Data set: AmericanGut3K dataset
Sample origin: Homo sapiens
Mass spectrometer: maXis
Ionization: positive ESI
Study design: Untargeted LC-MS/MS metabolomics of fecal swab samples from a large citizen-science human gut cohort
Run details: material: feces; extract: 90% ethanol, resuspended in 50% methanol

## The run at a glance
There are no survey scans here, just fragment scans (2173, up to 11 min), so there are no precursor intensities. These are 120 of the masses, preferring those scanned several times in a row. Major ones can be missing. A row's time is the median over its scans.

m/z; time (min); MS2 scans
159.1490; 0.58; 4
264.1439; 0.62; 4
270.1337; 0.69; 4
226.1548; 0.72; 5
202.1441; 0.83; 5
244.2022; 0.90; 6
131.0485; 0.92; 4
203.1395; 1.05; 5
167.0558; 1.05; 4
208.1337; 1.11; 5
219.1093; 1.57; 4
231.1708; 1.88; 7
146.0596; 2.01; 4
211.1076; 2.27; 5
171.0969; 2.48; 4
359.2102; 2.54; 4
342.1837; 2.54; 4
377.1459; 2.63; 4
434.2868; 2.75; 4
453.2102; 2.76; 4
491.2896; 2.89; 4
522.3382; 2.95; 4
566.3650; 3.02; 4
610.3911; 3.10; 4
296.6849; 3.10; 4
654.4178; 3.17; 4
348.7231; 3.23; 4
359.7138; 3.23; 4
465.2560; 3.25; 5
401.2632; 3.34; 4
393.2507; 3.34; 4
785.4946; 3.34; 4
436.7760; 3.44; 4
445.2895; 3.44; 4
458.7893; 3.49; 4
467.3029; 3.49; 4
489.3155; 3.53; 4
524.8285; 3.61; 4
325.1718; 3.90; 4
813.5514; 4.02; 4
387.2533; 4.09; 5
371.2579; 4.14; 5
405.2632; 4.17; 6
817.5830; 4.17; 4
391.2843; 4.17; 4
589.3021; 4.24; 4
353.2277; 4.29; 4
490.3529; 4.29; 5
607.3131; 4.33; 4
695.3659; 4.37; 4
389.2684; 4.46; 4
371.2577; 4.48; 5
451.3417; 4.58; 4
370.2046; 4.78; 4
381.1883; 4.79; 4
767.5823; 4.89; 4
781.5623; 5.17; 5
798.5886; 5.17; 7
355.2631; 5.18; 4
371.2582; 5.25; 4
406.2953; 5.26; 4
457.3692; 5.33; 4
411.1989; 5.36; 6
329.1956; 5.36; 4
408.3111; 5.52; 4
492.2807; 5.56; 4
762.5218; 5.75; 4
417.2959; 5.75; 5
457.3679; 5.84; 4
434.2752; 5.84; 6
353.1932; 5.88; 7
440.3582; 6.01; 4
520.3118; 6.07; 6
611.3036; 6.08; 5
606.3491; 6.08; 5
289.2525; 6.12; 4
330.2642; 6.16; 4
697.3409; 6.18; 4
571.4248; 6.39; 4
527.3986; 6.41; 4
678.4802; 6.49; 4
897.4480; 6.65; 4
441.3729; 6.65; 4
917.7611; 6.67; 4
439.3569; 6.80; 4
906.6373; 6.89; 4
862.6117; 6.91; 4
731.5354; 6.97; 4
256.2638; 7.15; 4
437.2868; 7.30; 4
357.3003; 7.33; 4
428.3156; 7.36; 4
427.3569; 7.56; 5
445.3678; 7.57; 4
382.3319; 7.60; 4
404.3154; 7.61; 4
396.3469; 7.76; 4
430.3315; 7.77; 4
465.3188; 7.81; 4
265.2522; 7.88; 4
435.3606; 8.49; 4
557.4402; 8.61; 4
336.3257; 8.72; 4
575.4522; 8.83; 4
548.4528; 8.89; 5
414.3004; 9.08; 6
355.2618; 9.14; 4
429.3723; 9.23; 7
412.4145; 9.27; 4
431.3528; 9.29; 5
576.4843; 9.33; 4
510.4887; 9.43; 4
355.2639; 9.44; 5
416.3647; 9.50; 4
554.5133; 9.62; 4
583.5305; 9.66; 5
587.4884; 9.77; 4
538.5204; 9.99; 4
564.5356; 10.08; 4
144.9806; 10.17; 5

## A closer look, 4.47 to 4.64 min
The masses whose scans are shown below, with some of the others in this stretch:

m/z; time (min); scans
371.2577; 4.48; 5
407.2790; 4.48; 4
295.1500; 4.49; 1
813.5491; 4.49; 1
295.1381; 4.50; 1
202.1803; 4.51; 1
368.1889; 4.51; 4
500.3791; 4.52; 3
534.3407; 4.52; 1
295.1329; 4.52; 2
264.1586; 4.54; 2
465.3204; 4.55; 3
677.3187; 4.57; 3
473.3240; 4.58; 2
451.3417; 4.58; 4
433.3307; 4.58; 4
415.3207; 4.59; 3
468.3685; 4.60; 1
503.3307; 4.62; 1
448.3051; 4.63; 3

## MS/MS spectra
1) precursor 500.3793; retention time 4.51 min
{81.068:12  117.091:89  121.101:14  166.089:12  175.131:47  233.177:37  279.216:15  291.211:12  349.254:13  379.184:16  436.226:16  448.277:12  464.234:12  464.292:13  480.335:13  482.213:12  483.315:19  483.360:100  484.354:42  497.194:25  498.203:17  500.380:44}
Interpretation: Tentative composition C24H54NO9+. A better scan would help confirm this.

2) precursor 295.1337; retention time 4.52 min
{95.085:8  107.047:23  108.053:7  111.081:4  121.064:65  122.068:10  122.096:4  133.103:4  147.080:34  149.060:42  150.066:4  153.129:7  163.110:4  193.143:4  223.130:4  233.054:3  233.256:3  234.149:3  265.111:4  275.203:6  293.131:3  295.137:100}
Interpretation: Fragments with one fitting formula: 121.064 C8H9O+, 111.081 C7H11O+, 95.085 C7H11+.

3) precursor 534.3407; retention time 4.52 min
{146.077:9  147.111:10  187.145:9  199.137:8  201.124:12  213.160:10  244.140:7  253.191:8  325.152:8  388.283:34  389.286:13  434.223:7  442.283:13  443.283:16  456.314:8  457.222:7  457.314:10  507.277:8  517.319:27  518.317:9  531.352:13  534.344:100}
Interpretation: Mass differences fit C6H10O4 to 388.283.

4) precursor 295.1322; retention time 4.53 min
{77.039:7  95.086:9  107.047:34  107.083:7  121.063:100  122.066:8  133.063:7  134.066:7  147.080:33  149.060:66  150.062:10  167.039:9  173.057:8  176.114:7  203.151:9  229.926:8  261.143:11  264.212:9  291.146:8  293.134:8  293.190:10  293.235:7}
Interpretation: Composition C19H19O3+; not identified further. A better scan would help confirm this.

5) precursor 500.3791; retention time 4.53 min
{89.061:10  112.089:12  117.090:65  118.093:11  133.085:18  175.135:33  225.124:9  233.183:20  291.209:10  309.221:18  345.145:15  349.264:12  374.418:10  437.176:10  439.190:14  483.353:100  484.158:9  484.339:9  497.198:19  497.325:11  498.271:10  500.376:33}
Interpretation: Composition C24H54NO9+; not identified further. A better scan would help confirm this.

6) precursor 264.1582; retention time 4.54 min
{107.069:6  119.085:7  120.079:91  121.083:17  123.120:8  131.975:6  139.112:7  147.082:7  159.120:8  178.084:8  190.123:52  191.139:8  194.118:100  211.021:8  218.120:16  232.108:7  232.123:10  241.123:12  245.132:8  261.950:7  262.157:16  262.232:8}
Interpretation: Tentative composition C15H22NO3+. A better scan would help confirm this.

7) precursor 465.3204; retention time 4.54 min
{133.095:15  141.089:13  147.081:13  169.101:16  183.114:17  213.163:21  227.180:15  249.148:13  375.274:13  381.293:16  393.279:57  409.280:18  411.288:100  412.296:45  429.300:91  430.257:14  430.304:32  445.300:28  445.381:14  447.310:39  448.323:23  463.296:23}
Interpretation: Composition C27H45O6+; not identified further. Confidence 0.99. Class: Steroids and steroid derivatives.
Assigned peaks:
  447.310 C27H43O5+ (loss of H2O)
  429.300 C27H41O4+ (loss of 2 H2O)
  412.296 C27H40O3+•
  411.288 C27H39O3+ (loss of 3 H2O)
  393.279 C27H37O2+
  375.274 C20H39O6+ (loss of C7H6)
  249.148 C15H21O3+
  227.180 C17H23+
  213.163 C16H21+
  169.101 C13H13+

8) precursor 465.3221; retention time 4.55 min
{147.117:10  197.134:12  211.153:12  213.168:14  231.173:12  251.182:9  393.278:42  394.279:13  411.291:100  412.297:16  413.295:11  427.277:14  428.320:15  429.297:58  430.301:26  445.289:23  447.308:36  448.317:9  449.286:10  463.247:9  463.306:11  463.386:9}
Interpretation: Tentative composition C27H45O6+.

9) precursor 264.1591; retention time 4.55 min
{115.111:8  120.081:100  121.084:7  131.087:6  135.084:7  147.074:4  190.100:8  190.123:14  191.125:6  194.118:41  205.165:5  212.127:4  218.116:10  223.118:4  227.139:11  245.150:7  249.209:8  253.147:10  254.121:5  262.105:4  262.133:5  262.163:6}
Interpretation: C15H22NO3+; most likely C15H21NO3 as [M+H]+. No structure assigned. Confidence 0.98. Class: Carboxylic acids and derivatives.
Candidates for C15H21NO3 [M+H]+, with the chance of each:
  ethyl (2S)-2-(butanoylamino)-3-phenylpropanoate, CCCC(=O)NC(Cc1ccccc1)C(=O)OCC (in silico), p=0.09
  Phe-C6:0, CCCCCC(=O)NC(Cc1ccccc1)C(=O)O, p=0.05
  2-(4-methylpentanoylamino)-3-phenylpropanoic acid, CC(C)CCC(=O)NC(Cc1ccccc1)C(=O)O, p=0.04
  not listed, p=0.82
Assigned peaks:
  218.116 C13H16NO2+ (loss of C2H6O)
  212.127 C11H18NO3+ (loss of C4H4)
  194.118 C11H16NO2+ (loss of C4H6O)
  190.123 C12H16NO+ (loss of C3H6O2)
  120.081 C8H10N+
  115.111 C7H15O+

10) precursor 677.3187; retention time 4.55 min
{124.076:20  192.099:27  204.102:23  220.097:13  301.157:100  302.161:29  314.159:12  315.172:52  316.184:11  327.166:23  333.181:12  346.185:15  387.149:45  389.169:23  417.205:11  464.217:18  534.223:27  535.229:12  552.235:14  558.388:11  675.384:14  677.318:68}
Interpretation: Fragments with one fitting formula: 124.076 C7H10NO+.

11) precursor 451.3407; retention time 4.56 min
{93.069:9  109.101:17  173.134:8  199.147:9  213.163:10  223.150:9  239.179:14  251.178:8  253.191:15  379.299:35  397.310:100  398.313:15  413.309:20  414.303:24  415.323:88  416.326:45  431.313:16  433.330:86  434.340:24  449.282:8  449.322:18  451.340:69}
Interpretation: Composition C27H47O5+; not identified further. Confidence 0.99.
Assigned peaks:
  451.340 C27H47O5+ precursor
  433.330 C27H45O4+ (loss of H2O)
  416.326 C27H44O3+•
  397.310 C27H41O2+ (loss of 3 H2O)
  379.299 C27H39O+
  239.179 C18H23+
  213.163 C16H21+
  199.147 C15H19+
  109.101 C8H13+
  93.069 C7H9+

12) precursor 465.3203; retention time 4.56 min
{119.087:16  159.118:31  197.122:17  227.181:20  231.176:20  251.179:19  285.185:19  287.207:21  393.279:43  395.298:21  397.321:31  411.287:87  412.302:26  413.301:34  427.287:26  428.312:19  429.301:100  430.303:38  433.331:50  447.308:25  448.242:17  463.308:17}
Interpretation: Tentative composition C27H45O6+.

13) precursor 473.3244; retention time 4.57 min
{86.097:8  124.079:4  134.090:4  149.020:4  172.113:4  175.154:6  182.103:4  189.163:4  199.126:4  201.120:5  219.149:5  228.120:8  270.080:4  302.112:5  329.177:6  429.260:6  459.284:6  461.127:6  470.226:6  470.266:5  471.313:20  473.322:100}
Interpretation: Fragments with one fitting formula: 86.097 C5H12N+.

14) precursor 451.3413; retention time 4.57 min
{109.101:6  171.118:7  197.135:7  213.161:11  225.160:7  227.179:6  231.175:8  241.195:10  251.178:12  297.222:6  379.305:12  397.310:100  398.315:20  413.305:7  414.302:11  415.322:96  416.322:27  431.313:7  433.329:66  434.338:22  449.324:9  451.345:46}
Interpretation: Composition C27H47O5+; not identified further.

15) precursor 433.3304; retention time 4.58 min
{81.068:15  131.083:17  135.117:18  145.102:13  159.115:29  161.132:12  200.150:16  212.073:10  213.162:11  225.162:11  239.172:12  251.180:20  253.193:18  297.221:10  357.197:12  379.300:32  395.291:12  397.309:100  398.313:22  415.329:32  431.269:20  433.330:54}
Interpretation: Composition C27H45O4+; not identified further.

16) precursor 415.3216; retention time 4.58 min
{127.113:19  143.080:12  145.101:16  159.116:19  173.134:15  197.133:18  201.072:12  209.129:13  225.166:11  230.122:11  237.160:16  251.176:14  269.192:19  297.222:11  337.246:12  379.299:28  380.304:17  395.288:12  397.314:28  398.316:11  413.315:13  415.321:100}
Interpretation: Tentative composition C27H43O3+.

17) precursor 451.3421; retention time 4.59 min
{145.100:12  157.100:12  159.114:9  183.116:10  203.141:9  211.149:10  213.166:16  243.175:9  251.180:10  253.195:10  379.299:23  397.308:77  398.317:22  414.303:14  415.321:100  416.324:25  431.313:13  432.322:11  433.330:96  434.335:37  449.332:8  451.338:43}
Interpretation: C27H47O5+; most likely C27H46O5 as [M+H]+. No structure assigned. Confidence 0.74. Class: Steroids and steroid derivatives. A better scan would help confirm this.
Assigned peaks:
  451.338 C27H47O5+ precursor
  433.330 C27H45O4+ (loss of H2O)
  432.322 C27H44O4+•
  415.321 C27H43O3+ (loss of 2 H2O)
  398.317 C27H42O2+•
  397.308 C27H41O2+ (loss of 3 H2O)
  379.299 C27H39O+
  183.116 C14H15+
  145.100 C11H13+

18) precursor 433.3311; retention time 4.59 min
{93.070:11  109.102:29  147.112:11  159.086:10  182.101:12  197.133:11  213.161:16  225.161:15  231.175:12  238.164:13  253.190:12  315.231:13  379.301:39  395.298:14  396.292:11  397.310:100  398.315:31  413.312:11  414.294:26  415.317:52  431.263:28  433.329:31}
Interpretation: Elutes with scan 17, and together they fit one molecule, C27H46O5, as [M+H]+ there and [M+H-H2O]+ here. That would make the ion C27H45O4+.

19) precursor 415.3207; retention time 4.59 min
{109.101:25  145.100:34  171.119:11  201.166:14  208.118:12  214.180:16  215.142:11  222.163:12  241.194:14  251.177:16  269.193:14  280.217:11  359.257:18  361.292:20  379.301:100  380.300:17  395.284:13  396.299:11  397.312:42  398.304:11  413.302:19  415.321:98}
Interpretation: Elutes with scan 17, and together they fit one molecule, C27H46O5, as [M+H]+ there and [M+H-2H2O]+ here. So this ion is probably C27H43O3+.

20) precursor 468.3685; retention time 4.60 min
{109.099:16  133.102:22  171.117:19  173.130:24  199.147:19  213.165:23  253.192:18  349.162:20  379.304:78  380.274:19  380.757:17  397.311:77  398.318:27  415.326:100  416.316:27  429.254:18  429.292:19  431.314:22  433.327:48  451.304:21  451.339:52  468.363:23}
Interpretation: Elutes with scan 17, and the two masses fit one molecule, C27H46O5, as [M+H]+ there and [M+NH4]+ here. The ion is then C27H50NO5+.

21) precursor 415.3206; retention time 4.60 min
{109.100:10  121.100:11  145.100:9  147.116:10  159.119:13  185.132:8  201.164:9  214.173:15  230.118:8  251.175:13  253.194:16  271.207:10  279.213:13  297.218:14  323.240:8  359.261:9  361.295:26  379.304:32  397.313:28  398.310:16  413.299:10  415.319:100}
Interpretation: Comes out with scan 17, and together they fit one molecule, C27H46O5, as [M+H]+ there and [M+H-2H2O]+ here. From this scan alone: Fragments with one fitting formula: 147.116 C11H15+, 109.100 C8H13+.

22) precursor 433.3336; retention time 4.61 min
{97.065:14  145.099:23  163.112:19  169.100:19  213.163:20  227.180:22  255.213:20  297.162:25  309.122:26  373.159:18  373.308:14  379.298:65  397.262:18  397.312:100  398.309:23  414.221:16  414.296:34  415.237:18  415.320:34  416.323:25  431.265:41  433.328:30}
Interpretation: Elutes with scan 17, and the two masses fit one molecule, C27H46O5, as [M+H]+ there and [M+H-H2O]+ here. Going by this scan only: Mass differences fit 2 H2O to 397.312. Fragments with one fitting formula: 97.065 C6H9O+.

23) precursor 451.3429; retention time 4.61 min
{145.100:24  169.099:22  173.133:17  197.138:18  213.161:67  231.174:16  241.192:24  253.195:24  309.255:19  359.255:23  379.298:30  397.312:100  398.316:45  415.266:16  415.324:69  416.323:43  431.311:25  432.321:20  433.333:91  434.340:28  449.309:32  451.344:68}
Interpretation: Mass differences fit H2O to 433.333, 3 H2O to 397.312. Fragments with one fitting formula: 145.100 C11H13+.

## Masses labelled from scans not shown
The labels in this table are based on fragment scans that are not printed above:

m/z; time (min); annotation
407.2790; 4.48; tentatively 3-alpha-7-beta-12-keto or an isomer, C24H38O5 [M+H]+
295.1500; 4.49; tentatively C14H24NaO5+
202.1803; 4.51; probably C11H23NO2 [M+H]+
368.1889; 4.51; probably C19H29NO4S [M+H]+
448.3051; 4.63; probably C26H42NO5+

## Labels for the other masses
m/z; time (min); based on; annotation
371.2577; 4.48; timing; probably [M+H-2H2O]+ of the molecule that gives 407.2790 (tentatively 3-alpha-7-beta-12-keto or an isomer)
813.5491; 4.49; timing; probably [2M+H]+ of the molecule that gives 407.2790 (tentatively 3-alpha-7-beta-12-keto or an isomer)
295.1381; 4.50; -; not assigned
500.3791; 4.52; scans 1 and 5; tentatively C24H54NO9+
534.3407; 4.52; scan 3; not assigned
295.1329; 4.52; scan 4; probably C19H19O3+
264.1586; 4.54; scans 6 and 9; probably C15H21NO3 [M+H]+
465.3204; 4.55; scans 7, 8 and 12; C27H45O6+
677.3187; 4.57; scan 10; not assigned
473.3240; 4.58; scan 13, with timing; probably [M+Na]+ of the molecule that gives 451.3417 (C27H46O5)
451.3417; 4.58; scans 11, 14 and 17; probably C27H46O5 [M+H]+
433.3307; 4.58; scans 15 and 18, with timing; probably [M+H-H2O]+ of the molecule that gives 451.3417 (C27H46O5)
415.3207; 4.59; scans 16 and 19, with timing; probably [M+H-2H2O]+ of the molecule that gives 451.3417 (C27H46O5)
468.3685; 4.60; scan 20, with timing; probably [M+NH4]+ of the molecule that gives 451.3417 (C27H46O5)
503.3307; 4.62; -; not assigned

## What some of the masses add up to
- At 4.48 min, 3 masses probably come from one molecule, tentatively 3-alpha-7-beta-12-keto or an isomer (C24H38O5): 407.2790 [M+H]+, 371.2577 [M+H-2H2O]+ and 813.5491 [2M+H]+.
- At 4.58 min, 5 masses probably come from one molecule, C27H46O5: 451.3417 [M+H]+, 473.3240 [M+Na]+, 468.3685 [M+NH4]+, 433.3307 [M+H-H2O]+ and 415.3207 [M+H-2H2O]+.